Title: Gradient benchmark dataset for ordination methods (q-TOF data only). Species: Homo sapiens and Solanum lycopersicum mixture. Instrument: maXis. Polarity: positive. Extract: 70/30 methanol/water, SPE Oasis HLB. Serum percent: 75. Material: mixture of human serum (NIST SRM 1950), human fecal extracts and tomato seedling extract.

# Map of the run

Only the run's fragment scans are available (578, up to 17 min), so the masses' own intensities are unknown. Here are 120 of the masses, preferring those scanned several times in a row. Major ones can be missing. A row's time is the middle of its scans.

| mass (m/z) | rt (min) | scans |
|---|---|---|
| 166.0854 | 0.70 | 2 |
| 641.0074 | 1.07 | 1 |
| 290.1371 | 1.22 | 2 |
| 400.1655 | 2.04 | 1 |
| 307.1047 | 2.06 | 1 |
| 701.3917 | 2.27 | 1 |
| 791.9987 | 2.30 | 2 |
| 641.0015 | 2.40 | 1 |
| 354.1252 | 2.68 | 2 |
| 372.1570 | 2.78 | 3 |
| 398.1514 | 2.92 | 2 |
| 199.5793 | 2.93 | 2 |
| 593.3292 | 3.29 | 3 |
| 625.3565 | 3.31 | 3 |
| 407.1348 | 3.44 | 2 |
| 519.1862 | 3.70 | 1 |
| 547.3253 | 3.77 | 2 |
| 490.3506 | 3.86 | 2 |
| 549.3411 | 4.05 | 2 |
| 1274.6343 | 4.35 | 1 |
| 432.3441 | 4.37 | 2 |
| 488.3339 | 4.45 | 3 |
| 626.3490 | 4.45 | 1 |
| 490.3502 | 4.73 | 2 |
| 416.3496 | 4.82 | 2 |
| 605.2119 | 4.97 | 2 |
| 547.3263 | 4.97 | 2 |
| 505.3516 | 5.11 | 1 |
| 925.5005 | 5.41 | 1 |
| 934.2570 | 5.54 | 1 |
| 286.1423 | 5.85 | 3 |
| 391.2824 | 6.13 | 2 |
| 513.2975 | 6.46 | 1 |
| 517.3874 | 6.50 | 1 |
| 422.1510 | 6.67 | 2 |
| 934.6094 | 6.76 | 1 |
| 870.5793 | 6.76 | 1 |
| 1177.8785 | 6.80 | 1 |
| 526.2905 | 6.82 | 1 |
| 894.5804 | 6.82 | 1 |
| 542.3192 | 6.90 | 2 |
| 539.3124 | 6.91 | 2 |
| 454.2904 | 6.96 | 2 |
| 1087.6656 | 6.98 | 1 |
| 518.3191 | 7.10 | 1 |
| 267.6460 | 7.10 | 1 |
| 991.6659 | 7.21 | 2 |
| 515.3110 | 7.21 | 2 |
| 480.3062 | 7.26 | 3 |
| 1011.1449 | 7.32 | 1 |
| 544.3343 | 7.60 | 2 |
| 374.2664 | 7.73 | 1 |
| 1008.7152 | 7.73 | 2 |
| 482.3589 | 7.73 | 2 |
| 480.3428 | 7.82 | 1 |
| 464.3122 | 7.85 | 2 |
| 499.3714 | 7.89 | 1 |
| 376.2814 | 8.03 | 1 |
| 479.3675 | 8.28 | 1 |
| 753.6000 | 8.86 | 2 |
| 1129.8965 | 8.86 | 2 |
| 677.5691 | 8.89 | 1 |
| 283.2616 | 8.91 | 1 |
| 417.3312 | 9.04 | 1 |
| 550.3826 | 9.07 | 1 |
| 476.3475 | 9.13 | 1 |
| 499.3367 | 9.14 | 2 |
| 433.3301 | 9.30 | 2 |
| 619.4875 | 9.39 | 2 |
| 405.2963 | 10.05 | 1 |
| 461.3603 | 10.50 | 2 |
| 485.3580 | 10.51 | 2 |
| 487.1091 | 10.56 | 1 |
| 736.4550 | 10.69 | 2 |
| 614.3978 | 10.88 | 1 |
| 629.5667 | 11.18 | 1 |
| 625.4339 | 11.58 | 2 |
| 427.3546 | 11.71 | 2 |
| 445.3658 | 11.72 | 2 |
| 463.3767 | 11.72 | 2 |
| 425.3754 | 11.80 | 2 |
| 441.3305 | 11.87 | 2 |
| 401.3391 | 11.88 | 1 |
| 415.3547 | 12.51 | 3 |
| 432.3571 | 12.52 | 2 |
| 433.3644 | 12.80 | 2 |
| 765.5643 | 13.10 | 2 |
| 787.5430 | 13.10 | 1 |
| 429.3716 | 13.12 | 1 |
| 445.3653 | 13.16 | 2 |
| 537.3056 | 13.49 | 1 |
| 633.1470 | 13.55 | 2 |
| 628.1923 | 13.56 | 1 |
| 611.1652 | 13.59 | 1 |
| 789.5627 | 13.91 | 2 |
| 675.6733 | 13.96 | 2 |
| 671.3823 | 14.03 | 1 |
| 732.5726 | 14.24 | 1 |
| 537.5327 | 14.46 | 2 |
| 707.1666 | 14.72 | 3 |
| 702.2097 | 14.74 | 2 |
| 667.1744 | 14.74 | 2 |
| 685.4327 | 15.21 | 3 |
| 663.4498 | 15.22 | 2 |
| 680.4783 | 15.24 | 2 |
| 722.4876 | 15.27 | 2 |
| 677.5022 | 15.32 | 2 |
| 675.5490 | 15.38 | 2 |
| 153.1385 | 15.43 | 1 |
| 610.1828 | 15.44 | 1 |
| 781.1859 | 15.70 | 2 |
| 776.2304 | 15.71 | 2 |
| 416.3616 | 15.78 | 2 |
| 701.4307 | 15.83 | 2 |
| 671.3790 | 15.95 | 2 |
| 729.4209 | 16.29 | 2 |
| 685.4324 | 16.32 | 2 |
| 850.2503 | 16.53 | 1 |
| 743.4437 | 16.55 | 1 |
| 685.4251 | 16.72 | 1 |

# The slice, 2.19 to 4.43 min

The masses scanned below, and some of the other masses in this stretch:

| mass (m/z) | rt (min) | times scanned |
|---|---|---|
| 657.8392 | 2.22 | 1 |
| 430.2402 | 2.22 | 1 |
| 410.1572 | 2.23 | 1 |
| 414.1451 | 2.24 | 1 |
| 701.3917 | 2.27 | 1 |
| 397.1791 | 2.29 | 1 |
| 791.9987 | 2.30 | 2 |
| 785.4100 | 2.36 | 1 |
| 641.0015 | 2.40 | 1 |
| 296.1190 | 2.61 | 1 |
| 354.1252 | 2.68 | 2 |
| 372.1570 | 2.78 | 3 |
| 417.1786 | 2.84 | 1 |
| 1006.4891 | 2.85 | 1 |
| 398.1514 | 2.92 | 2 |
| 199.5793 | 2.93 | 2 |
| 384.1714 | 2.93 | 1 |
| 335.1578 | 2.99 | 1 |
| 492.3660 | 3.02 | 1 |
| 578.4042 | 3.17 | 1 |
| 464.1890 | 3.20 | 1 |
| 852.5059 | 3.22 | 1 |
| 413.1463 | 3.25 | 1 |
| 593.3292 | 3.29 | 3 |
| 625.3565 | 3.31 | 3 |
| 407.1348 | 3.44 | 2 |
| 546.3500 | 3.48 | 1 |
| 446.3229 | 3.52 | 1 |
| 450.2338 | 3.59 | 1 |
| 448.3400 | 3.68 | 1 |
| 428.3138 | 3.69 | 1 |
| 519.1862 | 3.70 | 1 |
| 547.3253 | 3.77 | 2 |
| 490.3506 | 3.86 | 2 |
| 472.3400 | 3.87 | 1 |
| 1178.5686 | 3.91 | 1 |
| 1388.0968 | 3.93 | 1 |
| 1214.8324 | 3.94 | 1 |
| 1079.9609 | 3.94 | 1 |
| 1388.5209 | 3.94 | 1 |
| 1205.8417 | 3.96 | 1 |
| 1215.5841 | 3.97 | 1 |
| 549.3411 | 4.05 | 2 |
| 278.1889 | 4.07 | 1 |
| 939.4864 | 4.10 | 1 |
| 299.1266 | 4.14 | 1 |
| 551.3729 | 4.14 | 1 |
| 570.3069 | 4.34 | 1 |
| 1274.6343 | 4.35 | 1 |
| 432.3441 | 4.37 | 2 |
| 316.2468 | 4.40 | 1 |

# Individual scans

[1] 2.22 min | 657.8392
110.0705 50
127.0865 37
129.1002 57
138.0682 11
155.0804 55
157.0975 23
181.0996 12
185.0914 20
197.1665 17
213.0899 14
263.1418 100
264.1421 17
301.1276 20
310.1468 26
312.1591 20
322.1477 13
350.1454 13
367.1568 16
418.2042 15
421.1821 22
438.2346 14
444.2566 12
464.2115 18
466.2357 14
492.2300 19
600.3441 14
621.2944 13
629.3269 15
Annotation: By mass alone: 127.0865 C6H11N2O+, 110.0705 C5H8N3+.

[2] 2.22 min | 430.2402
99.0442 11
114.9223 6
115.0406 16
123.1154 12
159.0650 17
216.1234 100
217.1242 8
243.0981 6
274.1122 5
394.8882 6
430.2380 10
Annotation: Likely COC(=O)CCC(=O)OCCN1C(C)(C)CC(OC(=O)CCC(=O)OC)CC1(C)C (C21H35NO8, [M+H]+). Likely class: Carboxylic acids and derivatives.
Possible structures for C21H35NO8 [M+H]+ (probability):
COC(=O)CCC(=O)OCCN1C(C)(C)CC(OC(=O)CCC(=O)OC)CC1(C)C: 0.76
none of these: 0.24
Peak formulas, by exact mass:
99.0442 C5H7O2+
115.0406 C8H5N+•
159.0650 C7H11O4+ (piece *CCOC(=O)CCC(=O)OC)
216.1234 C10H18NO4+
430.2380 precursor

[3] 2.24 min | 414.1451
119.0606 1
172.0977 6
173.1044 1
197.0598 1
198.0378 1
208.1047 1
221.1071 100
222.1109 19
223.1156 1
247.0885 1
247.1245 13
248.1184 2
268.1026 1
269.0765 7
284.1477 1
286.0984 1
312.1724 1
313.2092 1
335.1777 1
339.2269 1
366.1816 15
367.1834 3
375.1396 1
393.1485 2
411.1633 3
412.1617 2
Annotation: C21H24N3O4S+; most likely C21H23N3O4S as [M+H]+. No structure assigned.
Possible structures for C21H23N3O4S [M+H]+ (probability):
O=C(O)COCCN1CCN(C2=Nc3ccccc3S(=O)c3ccccc32)CC1 (in silico): 0.20
none of these: 0.80
Peak formulas, by exact mass:
221.1071 C15H13N2+ loss of C6H11NO4S
247.1245 C14H19N2S+ loss of C7H5NO4
366.1816 C21H24N3O3+ loss of OS

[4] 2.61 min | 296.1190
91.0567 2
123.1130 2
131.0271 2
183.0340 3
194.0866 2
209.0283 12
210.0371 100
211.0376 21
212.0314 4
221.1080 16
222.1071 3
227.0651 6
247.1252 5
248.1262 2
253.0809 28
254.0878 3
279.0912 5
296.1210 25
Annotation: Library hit: N1CCN(C2=Nc3ccccc3Sc3ccccc32)CC1; C17H17N3S; [M+H]+.
Peak formulas, by exact mass:
209.0283 C13H7NS+•
210.0371 C13H8NS+ (piece *C1=Nc2ccccc2Sc2ccccc21)
296.1210 precursor

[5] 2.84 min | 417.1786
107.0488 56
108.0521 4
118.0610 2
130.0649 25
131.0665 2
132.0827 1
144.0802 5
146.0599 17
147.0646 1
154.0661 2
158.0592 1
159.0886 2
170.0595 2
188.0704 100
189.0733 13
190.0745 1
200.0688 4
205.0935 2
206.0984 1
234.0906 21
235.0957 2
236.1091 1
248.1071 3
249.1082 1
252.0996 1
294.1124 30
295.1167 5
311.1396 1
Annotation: C25H25N2O4+; most likely C25H24N2O4 as [M+H]+. No structure assigned.
Peak formulas, by exact mass:
107.0488 C7H7O+
130.0649 C9H8N+
144.0802 C10H10N+
146.0599 C9H8NO+
188.0704 C11H10NO2+
234.0906 C16H12NO+ loss of C9H13NO3
294.1124 C18H16NO3+ loss of C7H9NO

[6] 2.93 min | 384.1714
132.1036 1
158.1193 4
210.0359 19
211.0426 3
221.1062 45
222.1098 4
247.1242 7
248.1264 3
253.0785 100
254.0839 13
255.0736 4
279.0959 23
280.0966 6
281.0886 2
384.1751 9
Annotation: Quetiapine, C21H25N3O2S, [M+H]+, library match (level 2). SMILES OCCOCCN1CCN(C2=Nc3ccccc3Sc3ccccc32)CC1 Stereochemistry is not determined.
Peak formulas, by exact mass:
210.0359 C13H8NS+ (piece *C1=Nc2ccccc2Sc2ccccc21)
221.1062 C15H13N2+ loss of C6H13NO2S
253.0785 C15H13N2S+ loss of C6H13NO2
384.1751 precursor

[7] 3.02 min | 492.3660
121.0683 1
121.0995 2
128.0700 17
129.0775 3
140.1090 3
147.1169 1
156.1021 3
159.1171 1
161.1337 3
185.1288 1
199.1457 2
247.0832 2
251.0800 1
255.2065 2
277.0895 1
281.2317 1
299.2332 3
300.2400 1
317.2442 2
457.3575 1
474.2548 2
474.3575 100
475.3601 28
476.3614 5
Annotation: C29H50NO5+; most likely C29H49NO5 as [M+H]+. No structure assigned. Likely class: Steroids and steroid derivatives.
Peak formulas, by exact mass:
128.0700 C6H10NO2+
474.3575 C29H48NO4+ loss of H2O

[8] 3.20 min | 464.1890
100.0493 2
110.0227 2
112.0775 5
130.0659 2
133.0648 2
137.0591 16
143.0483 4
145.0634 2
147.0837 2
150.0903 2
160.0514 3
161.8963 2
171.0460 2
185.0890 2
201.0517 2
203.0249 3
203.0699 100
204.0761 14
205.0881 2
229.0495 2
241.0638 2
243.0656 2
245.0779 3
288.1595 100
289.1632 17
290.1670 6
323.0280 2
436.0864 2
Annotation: C23H30NO9+; most likely C23H29NO9 as [M+H]+. No structure assigned.
Possible structures for C23H29NO9 [M+H]+ (probability):
COc1cc(C=CC=CC(=O)N2CCCCC2)ccc1OC1OC(C(=O)O)C(O)C(O)C1O (in silico): 0.21
COc1ccc(C=CC=CC(=O)N2CCCCC2)cc1OC1OC(C(=O)O)C(O)C(O)C1O (in silico): 0.03
none of these: 0.76
Peak formulas, by exact mass:
137.0591 C8H9O2+
203.0699 C12H11O3+
288.1595 C17H22NO3+ loss of C6H8O6

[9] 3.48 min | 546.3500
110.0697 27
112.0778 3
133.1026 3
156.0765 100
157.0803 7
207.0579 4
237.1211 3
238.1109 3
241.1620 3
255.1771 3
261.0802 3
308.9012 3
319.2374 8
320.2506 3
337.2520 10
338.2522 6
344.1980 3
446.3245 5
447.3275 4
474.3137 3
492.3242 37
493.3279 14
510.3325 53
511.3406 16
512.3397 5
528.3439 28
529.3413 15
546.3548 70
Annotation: C30H47N3O6, seen as [M+H]+. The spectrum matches His-CA, CC(CCC(=O)NC(Cc1c[nH]cn1)C(=O)O)C1CCC2C3C(O)CC4CC(O)CCC4(C)C3CC(O)C12C (MSI level 2).
Peak formulas, by exact mass:
156.0765 C6H10N3O2+ (piece *NC(Cc1c[nH]cn1)C(=O)O)
337.2520 C24H33O+
510.3325 C30H44N3O4+ loss of 2 H2O
511.3406 C30H45N3O4+•
528.3439 C30H46N3O5+ loss of H2O
546.3548 precursor

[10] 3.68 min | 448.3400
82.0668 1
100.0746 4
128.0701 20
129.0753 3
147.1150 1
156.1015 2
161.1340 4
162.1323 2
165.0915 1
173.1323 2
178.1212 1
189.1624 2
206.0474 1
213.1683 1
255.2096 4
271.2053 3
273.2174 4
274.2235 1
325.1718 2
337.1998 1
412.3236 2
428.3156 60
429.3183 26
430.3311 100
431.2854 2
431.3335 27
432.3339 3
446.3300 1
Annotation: Composition C27H46NO4+; not identified further. Likely class: Steroids and steroid derivatives.
Peak formulas, by exact mass:
100.0746 C5H10NO+
128.0701 C6H10NO2+
430.3311 C27H44NO3+ loss of H2O

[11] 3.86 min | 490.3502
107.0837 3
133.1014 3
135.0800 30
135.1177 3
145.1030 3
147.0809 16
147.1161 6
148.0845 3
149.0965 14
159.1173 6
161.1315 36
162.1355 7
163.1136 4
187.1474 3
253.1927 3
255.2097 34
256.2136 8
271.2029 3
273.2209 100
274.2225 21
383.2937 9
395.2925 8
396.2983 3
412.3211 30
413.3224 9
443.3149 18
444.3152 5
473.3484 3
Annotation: C29H48NO5+; most likely C29H47NO5 as [M+H]+. No structure assigned. Likely class: Steroids and steroid derivatives.
Possible structures for C29H47NO5 [M+H]+ (probability):
CC(=O)OC1CC(CO)CNC12OC1CC3C4CCC5CC(O)CCC5(C)C4CCC3(C)C1C2C (in silico): 0.10
none of these: 0.90
Peak formulas, by exact mass:
135.0800 C9H11O+
147.0809 C10H11O+
147.1161 C11H15+
149.0965 C10H13O+
159.1173 C12H15+
161.1315 C12H17+
255.2097 C19H27+
273.2209 C19H29O+
383.2937 C26H39O2+ loss of C3H9NO3
395.2925 C27H39O2+
412.3211 C27H42NO2+ loss of C2H6O3
443.3149 C28H43O4+ loss of CH5NO

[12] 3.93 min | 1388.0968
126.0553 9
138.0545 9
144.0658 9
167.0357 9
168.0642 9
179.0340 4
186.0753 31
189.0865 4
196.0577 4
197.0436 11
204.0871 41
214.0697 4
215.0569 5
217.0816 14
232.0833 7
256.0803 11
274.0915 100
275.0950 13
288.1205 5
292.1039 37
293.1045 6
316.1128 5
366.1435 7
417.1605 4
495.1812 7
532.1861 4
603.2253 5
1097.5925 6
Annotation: By mass alone: 144.0658 C6H10NO3+, 138.0545 C7H8NO2+, 126.0553 C6H8NO2+.

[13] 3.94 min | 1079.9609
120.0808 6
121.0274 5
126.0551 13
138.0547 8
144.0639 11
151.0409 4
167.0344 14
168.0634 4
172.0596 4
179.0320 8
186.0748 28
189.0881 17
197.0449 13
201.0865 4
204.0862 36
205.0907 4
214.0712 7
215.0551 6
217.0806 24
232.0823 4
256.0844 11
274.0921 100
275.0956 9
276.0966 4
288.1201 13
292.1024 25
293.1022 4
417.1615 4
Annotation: By mass alone: 138.0547 C7H8NO2+, 126.0551 C6H8NO2+, 120.0808 C8H10N+.

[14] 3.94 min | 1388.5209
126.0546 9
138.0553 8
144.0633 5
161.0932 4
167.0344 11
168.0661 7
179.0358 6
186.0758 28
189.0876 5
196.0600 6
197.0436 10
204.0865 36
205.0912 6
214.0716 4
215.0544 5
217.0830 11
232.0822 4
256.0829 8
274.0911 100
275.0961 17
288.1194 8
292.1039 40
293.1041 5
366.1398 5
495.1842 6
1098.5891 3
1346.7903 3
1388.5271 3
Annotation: By mass alone: 138.0553 C7H8NO2+, 126.0546 C6H8NO2+.

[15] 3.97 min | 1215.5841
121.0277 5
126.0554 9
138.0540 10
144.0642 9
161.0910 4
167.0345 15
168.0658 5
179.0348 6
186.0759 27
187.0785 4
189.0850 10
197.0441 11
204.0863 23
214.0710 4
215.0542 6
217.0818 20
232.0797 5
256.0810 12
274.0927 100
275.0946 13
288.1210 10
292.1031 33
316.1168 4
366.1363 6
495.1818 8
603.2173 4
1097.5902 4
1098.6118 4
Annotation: By mass alone: 168.0658 C8H10NO3+, 126.0554 C6H8NO2+.

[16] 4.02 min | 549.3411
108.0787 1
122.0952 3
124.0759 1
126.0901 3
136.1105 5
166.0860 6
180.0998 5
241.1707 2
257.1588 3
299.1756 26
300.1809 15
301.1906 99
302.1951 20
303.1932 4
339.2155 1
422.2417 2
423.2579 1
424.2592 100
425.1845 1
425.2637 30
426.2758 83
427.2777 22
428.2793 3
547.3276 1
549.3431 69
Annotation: C32H45N4O4+; most likely C32H44N4O4 as [M+H]+. No structure assigned.
Peak formulas, by exact mass:
166.0860 C9H12NO2+
299.1756 C18H23N2O2+
300.1809 C18H24N2O2+•
301.1906 C18H25N2O2+
424.2592 C25H34N3O3+ loss of C7H11NO
549.3431 precursor

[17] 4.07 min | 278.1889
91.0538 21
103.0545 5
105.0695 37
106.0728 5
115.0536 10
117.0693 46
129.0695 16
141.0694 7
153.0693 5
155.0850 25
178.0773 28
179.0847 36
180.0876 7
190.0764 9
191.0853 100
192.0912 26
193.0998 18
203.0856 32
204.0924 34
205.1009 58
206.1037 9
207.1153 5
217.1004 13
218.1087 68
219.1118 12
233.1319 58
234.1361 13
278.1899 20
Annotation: Composition C20H24N+; not identified further.
Peak formulas, by exact mass:
91.0538 C7H7+ loss of C13H17N
103.0545 C8H7+ loss of C12H17N
105.0695 C8H9+ loss of C12H15N
115.0536 C9H7+ loss of C11H17N
117.0693 C9H9+ loss of C11H15N
129.0695 C10H9+ loss of C10H15N
141.0694 C11H9+ loss of C9H15N
153.0693 C12H9+ loss of C8H15N
155.0850 C12H11+ loss of C8H13N
178.0773 C14H10+•
179.0847 C14H11+ loss of C6H13N
191.0853 C15H11+ loss of C5H13N
193.0998 C15H13+ loss of C5H11N
204.0924 C16H12+•
205.1009 C16H13+ loss of C4H11N
207.1153 C16H15+ loss of C4H9N
218.1087 C17H14+•
233.1319 C18H17+ loss of C2H7N
278.1899 precursor

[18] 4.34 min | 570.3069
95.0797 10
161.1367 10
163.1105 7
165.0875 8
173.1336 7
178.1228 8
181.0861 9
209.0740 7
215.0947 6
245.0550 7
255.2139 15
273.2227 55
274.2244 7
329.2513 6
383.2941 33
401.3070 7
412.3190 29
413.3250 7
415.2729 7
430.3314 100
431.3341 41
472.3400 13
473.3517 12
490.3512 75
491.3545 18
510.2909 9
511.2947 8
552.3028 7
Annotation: C29H48NO8S+; most likely C29H47NO8S as [M+H]+. No structure assigned.
Peak formulas, by exact mass:
163.1105 C11H15O+
178.1228 C11H16NO+
181.0861 C10H13O3+
255.2139 C16H31S+
273.2227 C16H33OS+
329.2513 C19H37O2S+
383.2941 C26H39O2+ loss of C3H9NO6S
401.3070 C23H45O3S+ loss of C6H3NO5
412.3190 C27H42NO2+ loss of C2H6O6S
430.3314 C27H44NO3+ loss of C2H4O5S
472.3400 C29H46NO4+ loss of H2O4S
490.3512 C29H48NO5+ loss of SO3

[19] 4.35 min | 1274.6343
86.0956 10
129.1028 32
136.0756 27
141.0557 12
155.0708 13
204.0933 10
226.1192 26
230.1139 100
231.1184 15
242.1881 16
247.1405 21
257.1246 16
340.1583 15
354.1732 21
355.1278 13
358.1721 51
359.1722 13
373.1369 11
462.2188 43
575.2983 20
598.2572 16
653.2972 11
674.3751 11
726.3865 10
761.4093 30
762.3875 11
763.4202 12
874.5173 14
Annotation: By mass alone: 136.0756 C8H10NO+, 86.0956 C5H12N+.

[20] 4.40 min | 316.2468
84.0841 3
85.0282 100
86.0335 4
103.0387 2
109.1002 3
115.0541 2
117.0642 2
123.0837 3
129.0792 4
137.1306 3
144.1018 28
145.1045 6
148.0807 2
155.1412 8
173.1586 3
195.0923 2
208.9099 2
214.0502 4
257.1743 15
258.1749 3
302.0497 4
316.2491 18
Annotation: Lipid: CAR 10:0 (C17H33NO4, [M+H]+). Branching and the place of the chain on the backbone are not determined.
Peak formulas, by exact mass:
85.0282 C4H5O2+
144.1018 C7H14NO2+ loss of C10H20O2
257.1743 C14H25O4+ loss of C3H9N
316.2491 precursor

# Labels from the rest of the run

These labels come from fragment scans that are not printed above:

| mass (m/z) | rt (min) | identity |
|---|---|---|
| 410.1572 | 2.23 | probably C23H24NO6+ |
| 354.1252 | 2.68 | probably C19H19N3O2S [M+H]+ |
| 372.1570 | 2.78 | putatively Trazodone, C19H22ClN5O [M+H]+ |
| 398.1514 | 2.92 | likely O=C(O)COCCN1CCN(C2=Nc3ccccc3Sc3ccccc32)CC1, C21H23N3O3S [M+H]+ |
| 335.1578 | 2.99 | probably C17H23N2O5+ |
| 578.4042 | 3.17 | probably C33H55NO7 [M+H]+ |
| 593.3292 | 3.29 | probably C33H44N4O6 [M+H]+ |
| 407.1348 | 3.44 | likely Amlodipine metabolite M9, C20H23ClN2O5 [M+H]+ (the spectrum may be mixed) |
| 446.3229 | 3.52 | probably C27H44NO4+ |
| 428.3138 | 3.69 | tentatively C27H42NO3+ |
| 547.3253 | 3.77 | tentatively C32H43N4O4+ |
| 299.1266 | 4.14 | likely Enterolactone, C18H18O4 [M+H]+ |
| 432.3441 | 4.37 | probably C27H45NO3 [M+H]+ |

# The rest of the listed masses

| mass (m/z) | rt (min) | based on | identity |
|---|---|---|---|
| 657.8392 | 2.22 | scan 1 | unknown |
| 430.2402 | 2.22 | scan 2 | likely COC(=O)CCC(=O)OCCN1C(C)(C)CC(OC(=O)CCC(=O)OC)CC1(C)C, C21H35NO8 [M+H]+, usually a lab contaminant |
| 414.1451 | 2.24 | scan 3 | probably C21H23N3O4S [M+H]+ |
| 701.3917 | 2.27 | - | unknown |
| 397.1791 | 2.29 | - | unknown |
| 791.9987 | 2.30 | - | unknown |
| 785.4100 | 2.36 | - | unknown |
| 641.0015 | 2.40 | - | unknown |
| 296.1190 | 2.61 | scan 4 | putatively c1ccc2c(c1)N=C(N1CCNCC1)c1ccccc1S2, C17H17N3S [M+H]+ |
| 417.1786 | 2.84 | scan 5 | probably C25H24N2O4 [M+H]+ |
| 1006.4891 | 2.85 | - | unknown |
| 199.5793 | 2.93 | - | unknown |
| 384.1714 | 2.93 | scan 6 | putatively Quetiapine, C21H25N3O2S [M+H]+ |
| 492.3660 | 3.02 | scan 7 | probably C29H49NO5 [M+H]+ |
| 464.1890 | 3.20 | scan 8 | probably C23H29NO9 [M+H]+ |
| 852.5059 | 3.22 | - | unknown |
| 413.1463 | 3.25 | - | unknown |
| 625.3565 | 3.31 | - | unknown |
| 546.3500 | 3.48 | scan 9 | putatively His-CA, C30H47N3O6 [M+H]+ |
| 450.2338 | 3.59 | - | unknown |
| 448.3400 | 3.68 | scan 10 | C27H46NO4+ |
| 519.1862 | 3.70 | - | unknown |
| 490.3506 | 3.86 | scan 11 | probably C29H47NO5 [M+H]+ |
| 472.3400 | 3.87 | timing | probably [M+H-H2O]+ of the molecule that gives 490.3506 (C29H47NO5) |
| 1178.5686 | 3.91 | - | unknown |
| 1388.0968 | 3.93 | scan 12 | unknown |
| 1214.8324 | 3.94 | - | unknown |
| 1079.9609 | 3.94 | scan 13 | unknown |
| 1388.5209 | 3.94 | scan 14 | unknown |
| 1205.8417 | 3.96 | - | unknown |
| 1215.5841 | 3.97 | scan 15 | unknown |
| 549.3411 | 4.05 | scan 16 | probably C32H44N4O4 [M+H]+ |
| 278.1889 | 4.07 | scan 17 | C20H24N+ |
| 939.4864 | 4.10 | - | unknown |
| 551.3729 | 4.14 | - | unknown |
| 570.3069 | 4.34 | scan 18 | probably C29H47NO8S [M+H]+ |
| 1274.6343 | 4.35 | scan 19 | unknown |
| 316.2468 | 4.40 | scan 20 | CAR 10:0, C17H33NO4 [M+H]+ |

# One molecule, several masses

- At 3.86 min, 2 masses probably come from one molecule, C29H47NO5: 490.3506 [M+H]+ and 472.3400 [M+H-H2O]+.